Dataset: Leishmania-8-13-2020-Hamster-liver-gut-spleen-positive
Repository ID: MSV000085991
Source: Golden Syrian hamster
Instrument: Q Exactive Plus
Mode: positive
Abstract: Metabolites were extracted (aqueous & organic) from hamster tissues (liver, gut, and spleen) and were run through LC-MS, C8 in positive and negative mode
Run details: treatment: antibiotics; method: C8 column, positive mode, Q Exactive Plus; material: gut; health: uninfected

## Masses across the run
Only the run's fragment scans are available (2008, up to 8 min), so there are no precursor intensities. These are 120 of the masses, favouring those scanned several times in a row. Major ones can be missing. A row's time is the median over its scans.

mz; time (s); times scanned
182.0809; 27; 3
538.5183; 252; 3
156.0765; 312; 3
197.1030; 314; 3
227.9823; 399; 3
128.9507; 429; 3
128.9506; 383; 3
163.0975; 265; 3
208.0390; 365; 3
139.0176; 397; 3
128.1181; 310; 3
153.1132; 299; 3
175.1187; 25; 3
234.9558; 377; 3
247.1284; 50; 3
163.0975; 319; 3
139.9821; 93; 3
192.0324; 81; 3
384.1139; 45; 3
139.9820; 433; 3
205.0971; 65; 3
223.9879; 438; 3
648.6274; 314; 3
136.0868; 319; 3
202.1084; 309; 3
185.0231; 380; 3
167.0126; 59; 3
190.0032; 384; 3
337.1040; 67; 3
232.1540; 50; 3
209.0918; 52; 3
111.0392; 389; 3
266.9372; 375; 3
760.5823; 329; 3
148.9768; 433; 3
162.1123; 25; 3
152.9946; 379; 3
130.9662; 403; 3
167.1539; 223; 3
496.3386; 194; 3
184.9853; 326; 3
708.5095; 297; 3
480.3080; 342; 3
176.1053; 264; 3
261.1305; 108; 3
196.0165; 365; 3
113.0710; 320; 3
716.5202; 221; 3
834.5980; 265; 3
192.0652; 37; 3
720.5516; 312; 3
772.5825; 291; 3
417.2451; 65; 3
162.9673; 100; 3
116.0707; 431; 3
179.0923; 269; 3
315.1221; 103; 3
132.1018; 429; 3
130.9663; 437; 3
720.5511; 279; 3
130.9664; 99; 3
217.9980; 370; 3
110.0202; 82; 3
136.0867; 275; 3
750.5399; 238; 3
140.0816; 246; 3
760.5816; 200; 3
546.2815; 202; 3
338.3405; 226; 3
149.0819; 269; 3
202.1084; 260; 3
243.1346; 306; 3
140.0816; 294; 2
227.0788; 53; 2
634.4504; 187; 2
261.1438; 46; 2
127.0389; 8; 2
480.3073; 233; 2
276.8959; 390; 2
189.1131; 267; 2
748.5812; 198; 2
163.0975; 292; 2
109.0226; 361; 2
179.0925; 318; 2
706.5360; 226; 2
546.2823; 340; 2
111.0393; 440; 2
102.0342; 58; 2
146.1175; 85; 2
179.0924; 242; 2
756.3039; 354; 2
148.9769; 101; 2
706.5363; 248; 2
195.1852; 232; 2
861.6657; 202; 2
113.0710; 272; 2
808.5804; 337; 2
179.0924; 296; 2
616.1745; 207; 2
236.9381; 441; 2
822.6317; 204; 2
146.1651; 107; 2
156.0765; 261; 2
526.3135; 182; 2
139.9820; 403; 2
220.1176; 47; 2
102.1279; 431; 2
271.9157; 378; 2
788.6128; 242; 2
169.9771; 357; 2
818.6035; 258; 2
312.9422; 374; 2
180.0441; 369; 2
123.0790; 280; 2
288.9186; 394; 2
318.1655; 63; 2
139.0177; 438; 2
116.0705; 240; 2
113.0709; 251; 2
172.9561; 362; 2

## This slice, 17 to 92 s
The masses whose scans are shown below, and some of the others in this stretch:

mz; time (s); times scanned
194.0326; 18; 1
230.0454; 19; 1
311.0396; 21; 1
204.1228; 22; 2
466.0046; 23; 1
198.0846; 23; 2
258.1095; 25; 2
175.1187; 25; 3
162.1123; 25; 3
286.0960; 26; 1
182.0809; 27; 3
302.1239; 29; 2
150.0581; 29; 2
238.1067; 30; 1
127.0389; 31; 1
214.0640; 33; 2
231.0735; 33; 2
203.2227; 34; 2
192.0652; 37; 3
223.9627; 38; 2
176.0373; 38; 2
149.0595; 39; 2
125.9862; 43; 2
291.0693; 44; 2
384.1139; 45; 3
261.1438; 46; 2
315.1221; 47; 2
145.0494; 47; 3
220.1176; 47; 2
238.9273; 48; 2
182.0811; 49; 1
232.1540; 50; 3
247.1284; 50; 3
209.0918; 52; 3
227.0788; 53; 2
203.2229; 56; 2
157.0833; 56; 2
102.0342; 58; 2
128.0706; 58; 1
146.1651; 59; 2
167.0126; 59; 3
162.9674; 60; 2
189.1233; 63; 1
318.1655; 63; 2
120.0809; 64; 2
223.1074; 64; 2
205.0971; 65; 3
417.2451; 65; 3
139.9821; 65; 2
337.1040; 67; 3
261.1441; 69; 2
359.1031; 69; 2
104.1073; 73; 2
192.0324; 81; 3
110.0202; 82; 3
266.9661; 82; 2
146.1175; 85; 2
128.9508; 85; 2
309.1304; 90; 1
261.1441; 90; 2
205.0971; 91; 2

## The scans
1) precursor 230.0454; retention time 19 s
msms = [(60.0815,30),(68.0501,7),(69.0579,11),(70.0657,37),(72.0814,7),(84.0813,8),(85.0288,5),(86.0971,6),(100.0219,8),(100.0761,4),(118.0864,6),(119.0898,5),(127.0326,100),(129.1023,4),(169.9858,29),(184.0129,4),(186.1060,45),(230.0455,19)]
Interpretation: The ion is C7H13NNaO4S+. This ion alone may not settle the call. Much of the strong signal is not assigned to this ion.

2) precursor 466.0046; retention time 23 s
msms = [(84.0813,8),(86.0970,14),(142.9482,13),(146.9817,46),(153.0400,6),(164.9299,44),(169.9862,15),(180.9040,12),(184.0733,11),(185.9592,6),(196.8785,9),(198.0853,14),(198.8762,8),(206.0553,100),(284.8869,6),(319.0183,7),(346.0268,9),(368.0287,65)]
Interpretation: Neutral losses: H3PO4 to 368.0287. Fragments with one fitting formula: 86.0970 C5H12N+, 84.0813 C5H10N+.

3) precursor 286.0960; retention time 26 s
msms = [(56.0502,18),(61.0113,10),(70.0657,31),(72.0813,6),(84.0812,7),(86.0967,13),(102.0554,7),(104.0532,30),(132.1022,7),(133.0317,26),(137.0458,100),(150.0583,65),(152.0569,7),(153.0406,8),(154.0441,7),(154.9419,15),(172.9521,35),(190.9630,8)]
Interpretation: Fragments with one fitting formula: 132.1022 C6H14NO2+, 102.0554 C4H8NO2+, 86.0967 C5H12N+, 84.0812 C5H10N+, 72.0813 C4H10N+, 70.0657 C4H8N+, 56.0502 C3H6N+.

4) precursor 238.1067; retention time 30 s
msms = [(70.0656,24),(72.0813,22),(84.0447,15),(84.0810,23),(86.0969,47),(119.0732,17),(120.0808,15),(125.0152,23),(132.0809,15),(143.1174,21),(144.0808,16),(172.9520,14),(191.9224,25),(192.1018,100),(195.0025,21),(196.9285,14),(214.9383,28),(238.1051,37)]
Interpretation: The ion is C12H16NO4+. (p = 0.90).
Annotated peaks:
m/z 192.1018 C11H14NO2+ (loss of CH2O2)
m/z 144.0808 C10H10N+ (loss of C2H6O4)
m/z 132.0809 C9H10N+
m/z 120.0808 C8H10N+
m/z 119.0732 C8H9N+•
m/z 86.0969 C5H12N+
m/z 84.0810 C5H10N+
m/z 84.0447 C4H6NO+
m/z 72.0813 C4H10N+
m/z 70.0656 C4H8N+

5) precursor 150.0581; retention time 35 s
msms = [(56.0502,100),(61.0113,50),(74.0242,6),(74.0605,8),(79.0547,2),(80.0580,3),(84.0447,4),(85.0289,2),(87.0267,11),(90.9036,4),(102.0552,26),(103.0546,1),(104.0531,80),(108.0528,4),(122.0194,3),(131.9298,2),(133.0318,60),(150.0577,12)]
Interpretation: [M+H]+ of Methionine (C5H11NO2S); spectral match. CSCCC(N)C(=O)O Isomers are not excluded.
Annotated peaks:
m/z 150.0577 C5H12NO2S+ precursor
m/z 133.0318 C5H9O2S+ (loss of NH3)
m/z 104.0531 C4H10NS+ (loss of CH2O2)
m/z 102.0552 C4H8NO2+ (loss of CH4S)
m/z 87.0267 C4H7S+ (loss of CH5NO2)
m/z 85.0289 C4H5O2+
m/z 84.0447 C4H6NO+
m/z 74.0605 C3H8NO+ (loss of C2H4OS)
m/z 74.0242 C2H4NO2+ (loss of C3H8S)
m/z 61.0113 C2H5S+ (loss of C3H7NO2)
m/z 56.0502 C3H6N+ (loss of C2H6O2S)

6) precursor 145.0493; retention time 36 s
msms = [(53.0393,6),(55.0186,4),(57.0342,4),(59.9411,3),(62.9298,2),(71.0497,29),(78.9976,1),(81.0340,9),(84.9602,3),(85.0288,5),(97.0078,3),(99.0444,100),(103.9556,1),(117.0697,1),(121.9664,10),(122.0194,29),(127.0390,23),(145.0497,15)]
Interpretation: The ion is C6H9O4+. (p = 1.00).
Annotated peaks:
m/z 145.0497 C6H9O4+ precursor
m/z 127.0390 C6H7O3+ (loss of H2O)
m/z 99.0444 C5H7O2+ (loss of CH2O2)
m/z 85.0288 C4H5O2+ (loss of C2H4O2)
m/z 81.0340 C5H5O+ (loss of CH2O2 + H2O)
m/z 71.0497 C4H7O+ (loss of C2H2O3)
m/z 57.0342 C3H5O+ (loss of C3H4O3)
m/z 53.0393 C4H5+ (loss of C2H4O4)

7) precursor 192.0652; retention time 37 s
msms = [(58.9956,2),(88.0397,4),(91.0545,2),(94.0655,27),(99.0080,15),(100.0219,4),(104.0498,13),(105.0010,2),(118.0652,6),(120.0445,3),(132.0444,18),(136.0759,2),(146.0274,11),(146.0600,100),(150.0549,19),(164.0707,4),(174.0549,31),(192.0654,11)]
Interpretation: Ion C10H10NO3+, likely [M+H]+ of C10H9NO3; structure open. (p = 0.87).
Annotated peaks:
m/z 192.0654 C10H10NO3+ precursor
m/z 174.0549 C10H8NO2+ (loss of H2O)
m/z 150.0549 C8H8NO2+ (loss of C2H2O)
m/z 146.0600 C9H8NO+ (loss of CH2O2)
m/z 132.0444 C8H6NO+ (loss of C2H4O2)
m/z 118.0652 C8H8N+ (loss of C2H2O3)
m/z 104.0498 C7H6N+ (loss of C3H4O3)
m/z 99.0080 C4H3O3+ (loss of C6H7N)
m/z 94.0655 C6H8N+ (loss of C4H2O3)

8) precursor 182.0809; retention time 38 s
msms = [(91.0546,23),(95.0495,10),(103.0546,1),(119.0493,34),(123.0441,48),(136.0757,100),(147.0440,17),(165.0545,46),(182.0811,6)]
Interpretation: [M+H]+, C9H11NO3, NC(Cc1ccc(O)cc1)C(=O)O, Tyrosine [level 2].
Annotated peaks:
m/z 182.0811 C9H12NO3+ precursor
m/z 165.0545 C9H9O3+ (loss of NH3)
m/z 147.0440 C9H7O2+ (loss of H2O + NH3)
m/z 136.0757 C8H10NO+ (loss of CH2O2)
m/z 123.0441 C7H7O2+ (loss of C2H5NO)
m/z 119.0493 C8H7O+ (loss of CH5NO2)
m/z 103.0546 C8H7+ (loss of CH5NO3)
m/z 95.0495 C6H7O+ (loss of C3H5NO2)
m/z 91.0546 C7H7+ (loss of C2H5NO3)

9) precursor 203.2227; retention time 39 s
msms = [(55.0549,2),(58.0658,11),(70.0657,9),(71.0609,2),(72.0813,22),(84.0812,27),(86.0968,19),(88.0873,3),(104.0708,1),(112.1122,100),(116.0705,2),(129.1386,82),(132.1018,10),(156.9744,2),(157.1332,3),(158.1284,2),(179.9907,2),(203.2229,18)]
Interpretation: Spermine, C10H26N4, [M+H]+, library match (level 2). SMILES NCCCNCCCCNCCCN.
Annotated peaks:
m/z 203.2229 C10H27N4+ precursor
m/z 129.1386 C7H17N2+ (piece *CCCCNCCCN)
m/z 84.0812 C5H10N+
m/z 72.0813 C4H10N+
m/z 70.0657 C4H8N+
m/z 58.0658 C3H8N+

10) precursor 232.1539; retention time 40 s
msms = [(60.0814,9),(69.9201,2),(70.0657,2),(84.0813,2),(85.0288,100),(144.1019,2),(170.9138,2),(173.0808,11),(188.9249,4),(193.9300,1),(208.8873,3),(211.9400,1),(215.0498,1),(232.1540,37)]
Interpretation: acylcarnitine; CAR 4:0; C11H21NO4; [M+H]+.
Annotated peaks:
m/z 232.1540 C11H22NO4+ precursor
m/z 173.0808 C8H13O4+ (loss of C3H9N)
m/z 85.0288 C4H5O2+
m/z 60.0814 C3H10N+

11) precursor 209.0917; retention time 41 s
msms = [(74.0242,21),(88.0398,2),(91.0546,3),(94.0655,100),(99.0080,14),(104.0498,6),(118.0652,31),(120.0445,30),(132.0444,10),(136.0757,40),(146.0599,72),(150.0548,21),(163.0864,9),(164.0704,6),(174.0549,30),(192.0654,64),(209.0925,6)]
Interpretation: [M+H]+ of Kynurenine (C10H12N2O3); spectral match. NC(CC(=O)c1ccccc1N)C(=O)O.
Annotated peaks:
m/z 209.0925 C10H13N2O3+ precursor
m/z 192.0654 C10H10NO3+ (loss of NH3)
m/z 174.0549 C10H8NO2+ (loss of H2O + NH3)
m/z 164.0704 C9H10NO2+ (loss of CH3NO)
m/z 163.0864 C9H11N2O+ (loss of CH2O2)
m/z 150.0548 C8H8NO2+ (loss of C2H5NO)
m/z 146.0599 C9H8NO+ (loss of CH5NO2)
m/z 136.0757 C8H10NO+ (piece *CC(=O)c1ccccc1N)
m/z 132.0444 C8H6NO+ (loss of C2H7NO2)
m/z 120.0445 C7H6NO+ (piece *C(=O)c1ccccc1N)
m/z 118.0652 C8H8N+ (loss of C2H5NO3)
m/z 104.0498 C7H6N+
m/z 99.0080 C4H3O3+
m/z 94.0655 C6H8N+ (piece *c1ccccc1N)
m/z 88.0398 C3H6NO2+
m/z 74.0242 C2H4NO2+

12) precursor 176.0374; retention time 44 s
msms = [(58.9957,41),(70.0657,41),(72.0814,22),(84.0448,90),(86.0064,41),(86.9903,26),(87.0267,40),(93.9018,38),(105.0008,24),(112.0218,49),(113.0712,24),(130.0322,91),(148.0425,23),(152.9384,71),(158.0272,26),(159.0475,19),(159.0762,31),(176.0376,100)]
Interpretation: The ion is C6H10NO3S+. (p = 0.99).
Chance of each structure:
13% 2-acetyl-1,3-thiazolidine-4-carboxylic acid, CC(=O)C1NC(C(=O)O)CS1 as [M+H]+
3% Lactoylcysteine, CC(O)C(=O)NC(CS)C(=O)O as [M+H-H2O]+
84% none of these
Annotated peaks:
m/z 176.0376 C6H10NO3S+ precursor
m/z 158.0272 C6H8NO2S+ (loss of H2O)
m/z 148.0425 C5H10NO2S+ (loss of CO)
m/z 130.0322 C5H8NOS+ (loss of CH2O2)
m/z 112.0218 C5H6NS+ (loss of CH2O2 + H2O)
m/z 105.0008 C3H5O2S+ (loss of C3H5NO)
m/z 87.0267 C4H7S+ (loss of C2H3NO3)
m/z 86.9903 C3H3OS+ (loss of C3H7NO2)
m/z 86.0064 C3H4NS+ (loss of C3H6O3)
m/z 84.0448 C4H6NO+ (loss of C2H4O2S)
m/z 72.0814 C4H10N+
m/z 70.0657 C4H8N+
m/z 58.9957 C2H3S+

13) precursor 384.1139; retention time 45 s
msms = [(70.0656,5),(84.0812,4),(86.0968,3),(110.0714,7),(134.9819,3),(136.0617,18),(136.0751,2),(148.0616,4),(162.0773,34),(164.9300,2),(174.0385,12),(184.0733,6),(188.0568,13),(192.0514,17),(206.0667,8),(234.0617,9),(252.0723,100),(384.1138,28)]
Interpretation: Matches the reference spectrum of S-N6-succinyladenosine. Formula C14H17N5O8, ion [M+H]+, structure O=C(O)CC(Nc1ncnc2c1ncn2C1OC(CO)C(O)C1O)C(=O)O.
Annotated peaks:
m/z 384.1138 C14H18N5O8+ precursor
m/z 206.0667 C7H12NO6+

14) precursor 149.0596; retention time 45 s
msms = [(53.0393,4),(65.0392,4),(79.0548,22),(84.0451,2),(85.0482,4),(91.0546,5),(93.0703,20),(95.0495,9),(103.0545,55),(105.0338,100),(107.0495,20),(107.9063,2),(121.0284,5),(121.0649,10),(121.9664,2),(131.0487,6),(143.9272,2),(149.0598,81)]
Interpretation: The ion is C9H9O2+. (p = 1.00).
Chance of each structure for C9H8O2 [M+H]+:
23% Vinyl benzoate, C=COC(=O)c1ccccc1
77% none of these
Annotated peaks:
m/z 149.0598 C9H9O2+ precursor
m/z 131.0487 C9H7O+ (loss of H2O)
m/z 121.0649 C8H9O+ (loss of CO)
m/z 121.0284 C7H5O2+ (loss of C2H4)
m/z 107.0495 C7H7O+ (loss of C2H2O)
m/z 105.0338 C7H5O+ (loss of C2H4O)
m/z 103.0545 C8H7+ (loss of CH2O2)
m/z 95.0495 C6H7O+ (loss of C3H2O)
m/z 93.0703 C7H9+ (loss of C2O2)
m/z 91.0546 C7H7+ (loss of C2H2O2)
m/z 79.0548 C6H7+ (loss of C3H2O2)

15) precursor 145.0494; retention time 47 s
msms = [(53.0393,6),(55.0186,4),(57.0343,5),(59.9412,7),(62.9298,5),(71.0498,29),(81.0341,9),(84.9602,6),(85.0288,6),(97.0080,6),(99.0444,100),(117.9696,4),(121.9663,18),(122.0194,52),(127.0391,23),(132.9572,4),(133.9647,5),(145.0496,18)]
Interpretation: The ion is C6H9O4+. (p = 1.00).
Annotated peaks:
m/z 145.0496 C6H9O4+ precursor
m/z 127.0391 C6H7O3+ (loss of H2O)
m/z 99.0444 C5H7O2+ (loss of CH2O2)
m/z 85.0288 C4H5O2+ (loss of C2H4O2)
m/z 81.0341 C5H5O+ (loss of CH2O2 + H2O)
m/z 71.0498 C4H7O+ (loss of C2H2O3)
m/z 57.0343 C3H5O+ (loss of C3H4O3)
m/z 55.0186 C3H3O+ (loss of C3H6O3)
m/z 53.0393 C4H5+ (loss of C2H4O4)

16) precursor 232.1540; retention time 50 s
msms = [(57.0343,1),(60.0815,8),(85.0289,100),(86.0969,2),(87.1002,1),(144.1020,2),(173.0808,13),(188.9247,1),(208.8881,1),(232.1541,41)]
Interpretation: CAR 4:0, C11H21NO4, [M+H]+; acylcarnitine by its class-specific fragments.
Annotated peaks:
m/z 232.1541 C11H22NO4+ precursor
m/z 173.0808 C8H13O4+ (loss of C3H9N)
m/z 85.0289 C4H5O2+
m/z 60.0815 C3H10N+

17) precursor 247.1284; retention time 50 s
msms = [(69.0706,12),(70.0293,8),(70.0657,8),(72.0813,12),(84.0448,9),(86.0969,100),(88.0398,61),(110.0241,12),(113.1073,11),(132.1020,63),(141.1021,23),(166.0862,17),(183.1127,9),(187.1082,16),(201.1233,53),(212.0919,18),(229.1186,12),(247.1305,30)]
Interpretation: Formula C10H18N2O5, ion [M+H]+. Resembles aspartylleucine (C(CC(C)C)(NC(=O)C(N)CC(=O)O)C(=O)O) but not peak for peak; possibly an isomer.
Annotated peaks:
m/z 247.1305 C10H19N2O5+ precursor
m/z 229.1186 C10H17N2O4+ (loss of H2O)
m/z 212.0919 C10H14NO4+ (loss of H2O + NH3)
m/z 201.1233 C9H17N2O3+ (loss of CH2O2)
m/z 187.1082 C8H15N2O3+ (loss of C2H4O2)
m/z 183.1127 C9H15N2O2+ (loss of CH2O2 + H2O)
m/z 166.0862 C9H12NO2+
m/z 141.1021 C7H13N2O+
m/z 132.1020 C6H14NO2+
m/z 113.1073 C6H13N2+
m/z 110.0241 C5H4NO2+
m/z 88.0398 C3H6NO2+
m/z 86.0969 C5H12N+
m/z 84.0448 C4H6NO+
m/z 72.0813 C4H10N+
m/z 70.0657 C4H8N+
m/z 70.0293 C3H4NO+
m/z 69.0706 C5H9+

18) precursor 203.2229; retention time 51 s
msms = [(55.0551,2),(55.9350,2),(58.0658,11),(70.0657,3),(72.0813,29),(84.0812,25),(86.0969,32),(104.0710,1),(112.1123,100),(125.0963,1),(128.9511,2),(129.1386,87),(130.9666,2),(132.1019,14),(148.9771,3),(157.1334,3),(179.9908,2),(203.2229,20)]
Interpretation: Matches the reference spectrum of Spermine. Formula C10H26N4, ion [M+H]+, structure NCCCNCCCCNCCCN.
Annotated peaks:
m/z 203.2229 C10H27N4+ precursor
m/z 129.1386 C7H17N2+ (piece *CCCCNCCCN)
m/z 84.0812 C5H10N+
m/z 72.0813 C4H10N+
m/z 70.0657 C4H8N+
m/z 58.0658 C3H8N+

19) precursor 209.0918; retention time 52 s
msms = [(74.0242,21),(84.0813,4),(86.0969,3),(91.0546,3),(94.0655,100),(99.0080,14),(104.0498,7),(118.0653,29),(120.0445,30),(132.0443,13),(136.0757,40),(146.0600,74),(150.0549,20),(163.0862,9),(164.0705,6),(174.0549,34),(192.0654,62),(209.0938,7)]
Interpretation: [M+H]+, C10H12N2O3, Nc1ccccc1C(=O)CC(N)C(=O)O, Kynurenine [level 2].
Annotated peaks:
m/z 209.0938 C10H13N2O3+ precursor
m/z 192.0654 C10H10NO3+ (loss of NH3)
m/z 174.0549 C10H8NO2+ (loss of H2O + NH3)
m/z 164.0705 C9H10NO2+ (loss of CH3NO)
m/z 163.0862 C9H11N2O+ (loss of CH2O2)
m/z 150.0549 C8H8NO2+ (loss of C2H5NO)
m/z 146.0600 C9H8NO+ (loss of CH5NO2)
m/z 136.0757 C8H10NO+ (piece *CC(=O)c1ccccc1N)
m/z 132.0443 C8H6NO+ (loss of C2H7NO2)
m/z 120.0445 C7H6NO+ (piece *C(=O)c1ccccc1N)
m/z 118.0653 C8H8N+ (loss of C2H5NO3)
m/z 104.0498 C7H6N+
m/z 99.0080 C4H3O3+
m/z 94.0655 C6H8N+ (piece *c1ccccc1N)
m/z 74.0242 C2H4NO2+

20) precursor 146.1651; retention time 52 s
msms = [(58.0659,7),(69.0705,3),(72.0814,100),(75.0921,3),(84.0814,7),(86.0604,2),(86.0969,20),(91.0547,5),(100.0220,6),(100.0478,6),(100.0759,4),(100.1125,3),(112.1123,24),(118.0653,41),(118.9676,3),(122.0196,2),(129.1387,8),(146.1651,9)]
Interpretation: Best structure, with high confidence: spermidine, NCCCCNCCCN (C7H19N3, [M+H]+). (p = 0.98). Likely class: Organonitrogen compounds.
Chance of each structure for C7H19N3 [M+H]+:
98% spermidine, NCCCCNCCCN
2% none of these
Annotated peaks:
m/z 146.1651 C7H20N3+ precursor
m/z 129.1387 C7H17N2+ (loss of NH3)
m/z 86.0969 C5H12N+ (loss of C2H8N2)
m/z 72.0814 C4H10N+ (piece *CCCCN)
m/z 58.0659 C3H8N+ (loss of C4H12N2)

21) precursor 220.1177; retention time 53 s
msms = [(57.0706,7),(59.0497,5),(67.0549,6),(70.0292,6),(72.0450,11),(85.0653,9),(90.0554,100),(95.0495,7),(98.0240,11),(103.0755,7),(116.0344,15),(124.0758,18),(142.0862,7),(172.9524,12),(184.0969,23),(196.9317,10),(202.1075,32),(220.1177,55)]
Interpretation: Level 2: pantothenic acid | C9H17NO5 | [M+H]+ | CC(C)(CO)C(O)C(=O)NCCC(=O)O.
Annotated peaks:
m/z 220.1177 C9H18NO5+ precursor
m/z 202.1075 C9H16NO4+ (loss of H2O)
m/z 184.0969 C9H14NO3+ (loss of 2 H2O)
m/z 142.0862 C7H12NO2+ (loss of C2H6O3)
m/z 124.0758 C7H10NO+
m/z 116.0344 C4H6NO3+ (piece *C(=O)NCCC(=O)O)
m/z 103.0755 C5H11O2+ (piece *C(O)C(C)(C)CO)
m/z 98.0240 C4H4NO2+
m/z 95.0495 C6H7O+
m/z 90.0554 C3H8NO2+
m/z 85.0653 C5H9O+
m/z 72.0450 C3H6NO+
m/z 70.0292 C3H4NO+
m/z 67.0549 C5H7+
m/z 59.0497 C3H7O+
m/z 57.0706 C4H9+

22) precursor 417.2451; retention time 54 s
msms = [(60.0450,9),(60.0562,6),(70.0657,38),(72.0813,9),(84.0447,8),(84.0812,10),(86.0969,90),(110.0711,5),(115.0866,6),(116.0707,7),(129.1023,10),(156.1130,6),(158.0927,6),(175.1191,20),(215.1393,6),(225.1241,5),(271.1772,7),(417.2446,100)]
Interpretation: Ion C17H33N6O6+, likely [M+H]+ of C17H32N6O6; structure open. (p = 0.98).
Annotated peaks:
m/z 417.2446 C17H33N6O6+ precursor
m/z 271.1772 C12H23N4O3+
m/z 225.1241 C11H17N2O3+
m/z 215.1393 C10H19N2O3+
m/z 175.1191 C6H15N4O2+
m/z 158.0927 C6H12N3O2+
m/z 156.1130 C7H14N3O+
m/z 129.1023 C6H13N2O+
m/z 116.0707 C5H10NO2+
m/z 115.0866 C5H11N2O+
m/z 110.0711 C5H8N3+
m/z 86.0969 C5H12N+
m/z 84.0812 C5H10N+
m/z 84.0447 C4H6NO+
m/z 72.0813 C4H10N+
m/z 70.0657 C4H8N+
m/z 60.0450 C2H6NO+

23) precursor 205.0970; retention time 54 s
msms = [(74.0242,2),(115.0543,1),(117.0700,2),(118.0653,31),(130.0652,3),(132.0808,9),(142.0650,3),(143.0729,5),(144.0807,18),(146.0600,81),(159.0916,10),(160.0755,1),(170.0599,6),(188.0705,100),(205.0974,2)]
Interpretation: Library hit: Tryptophan; C11H12N2O2; [M+H]+; NC(Cc1c[nH]c2ccccc12)C(=O)O. Ambiguous: O=C(O)CNCc1c[nH]c2ccccc12 fits too.
Annotated peaks:
m/z 205.0974 C11H13N2O2+ precursor
m/z 188.0705 C11H10NO2+ (loss of NH3)
m/z 170.0599 C11H8NO+ (loss of H2O + NH3)
m/z 160.0755 C10H10NO+ (loss of CH3NO)
m/z 159.0916 C10H11N2+ (loss of CH2O2)
m/z 146.0600 C9H8NO+ (loss of C2H5NO)
m/z 144.0807 C10H10N+ (loss of CH3NO2)
m/z 142.0650 C10H8N+ (loss of CH5NO2)
m/z 132.0808 C9H10N+ (loss of C2H3NO2)
m/z 130.0652 C9H8N+ (loss of C2H5NO2)
m/z 118.0653 C8H8N+ (loss of C3H5NO2)
m/z 117.0700 C9H9+ (loss of C2H4N2O2)
m/z 115.0543 C9H7+ (loss of C2H6N2O2)
m/z 74.0242 C2H4NO2+

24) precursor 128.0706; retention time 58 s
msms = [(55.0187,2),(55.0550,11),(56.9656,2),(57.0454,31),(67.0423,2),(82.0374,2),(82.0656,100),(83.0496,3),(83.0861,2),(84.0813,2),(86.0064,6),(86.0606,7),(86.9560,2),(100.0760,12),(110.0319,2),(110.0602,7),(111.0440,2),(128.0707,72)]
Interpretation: The ion is C6H10NO2+. (p = 1.00).
Annotated peaks:
m/z 128.0707 C6H10NO2+ precursor
m/z 110.0602 C6H8NO+ (loss of H2O)
m/z 100.0760 C5H10NO+ (loss of CO)
m/z 86.0606 C4H8NO+ (loss of C2H2O)
m/z 82.0656 C5H8N+ (loss of CH2O2)
m/z 55.0550 C4H7+ (loss of C2H3NO2)

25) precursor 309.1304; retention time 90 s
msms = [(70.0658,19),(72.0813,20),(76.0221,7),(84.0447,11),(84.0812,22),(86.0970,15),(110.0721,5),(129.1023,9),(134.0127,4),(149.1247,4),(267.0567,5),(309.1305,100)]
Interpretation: Fragments with one fitting formula: 86.0970 C5H12N+, 84.0812 C5H10N+, 84.0447 C4H6NO+, 72.0813 C4H10N+, 70.0658 C4H8N+.

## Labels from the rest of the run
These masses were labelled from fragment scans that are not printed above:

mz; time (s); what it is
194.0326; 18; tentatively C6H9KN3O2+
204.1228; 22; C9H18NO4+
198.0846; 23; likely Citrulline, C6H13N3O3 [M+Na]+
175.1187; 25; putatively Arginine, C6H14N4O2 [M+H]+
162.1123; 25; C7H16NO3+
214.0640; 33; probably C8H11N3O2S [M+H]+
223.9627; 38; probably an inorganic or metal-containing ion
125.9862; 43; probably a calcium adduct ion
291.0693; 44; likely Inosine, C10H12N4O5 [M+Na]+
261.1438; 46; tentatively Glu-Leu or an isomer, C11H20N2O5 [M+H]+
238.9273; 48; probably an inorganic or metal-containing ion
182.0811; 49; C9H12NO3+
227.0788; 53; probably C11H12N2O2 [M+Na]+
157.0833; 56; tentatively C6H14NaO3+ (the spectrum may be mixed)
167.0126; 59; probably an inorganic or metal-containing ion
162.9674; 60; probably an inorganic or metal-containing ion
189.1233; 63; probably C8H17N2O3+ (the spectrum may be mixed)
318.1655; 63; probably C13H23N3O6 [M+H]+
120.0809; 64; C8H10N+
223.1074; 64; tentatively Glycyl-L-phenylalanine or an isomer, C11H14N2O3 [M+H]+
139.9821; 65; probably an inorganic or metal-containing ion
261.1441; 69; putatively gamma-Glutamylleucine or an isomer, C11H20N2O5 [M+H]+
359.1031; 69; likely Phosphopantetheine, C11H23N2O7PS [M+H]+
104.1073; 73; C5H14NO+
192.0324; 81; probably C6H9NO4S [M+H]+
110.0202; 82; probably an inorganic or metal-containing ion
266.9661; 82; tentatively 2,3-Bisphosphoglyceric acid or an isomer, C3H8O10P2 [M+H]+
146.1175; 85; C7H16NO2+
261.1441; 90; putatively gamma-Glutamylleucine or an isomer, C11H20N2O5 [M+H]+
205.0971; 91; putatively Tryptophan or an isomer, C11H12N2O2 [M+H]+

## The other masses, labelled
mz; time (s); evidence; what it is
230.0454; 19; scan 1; probably C7H13NNaO4S+ (the spectrum may be mixed)
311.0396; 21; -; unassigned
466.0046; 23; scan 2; unassigned
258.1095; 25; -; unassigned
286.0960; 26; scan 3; unassigned
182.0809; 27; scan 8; putatively Tyrosine, C9H11NO3 [M+H]+
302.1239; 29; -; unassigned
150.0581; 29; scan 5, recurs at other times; putatively Methionine, C5H11NO2S [M+H]+ (perhaps background, or a peak's tail)
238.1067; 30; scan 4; C12H16NO4+
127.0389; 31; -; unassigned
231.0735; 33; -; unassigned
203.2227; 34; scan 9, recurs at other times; putatively Spermine, C10H26N4 [M+H]+ (perhaps background, or a peak's tail)
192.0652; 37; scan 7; probably C10H9NO3 [M+H]+
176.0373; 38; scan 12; C6H10NO3S+
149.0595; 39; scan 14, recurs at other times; C9H9O2+ (perhaps background, or a peak's tail)
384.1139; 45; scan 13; putatively S-N6-succinyladenosine, C14H17N5O8 [M+H]+
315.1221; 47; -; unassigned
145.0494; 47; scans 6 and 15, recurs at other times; C6H9O4+ (perhaps background, or a peak's tail)
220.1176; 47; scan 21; putatively pantothenic acid, C9H17NO5 [M+H]+
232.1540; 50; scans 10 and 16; CAR 4:0, C11H21NO4 [M+H]+
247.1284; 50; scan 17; tentatively aspartylleucine or an isomer, C10H18N2O5 [M+H]+
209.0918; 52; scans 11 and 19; putatively Kynurenine, C10H12N2O3 [M+H]+
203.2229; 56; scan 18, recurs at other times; putatively Spermine, C10H26N4 [M+H]+ (perhaps background, or a peak's tail)
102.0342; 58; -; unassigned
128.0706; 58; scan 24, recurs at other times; C6H10NO2+ (perhaps background, or a peak's tail)
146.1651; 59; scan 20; spermidine, C7H19N3 [M+H]+
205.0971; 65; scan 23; putatively Tryptophan or an isomer, C11H12N2O2 [M+H]+
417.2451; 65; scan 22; probably C17H32N6O6 [M+H]+
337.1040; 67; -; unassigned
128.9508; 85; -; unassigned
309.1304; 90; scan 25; unassigned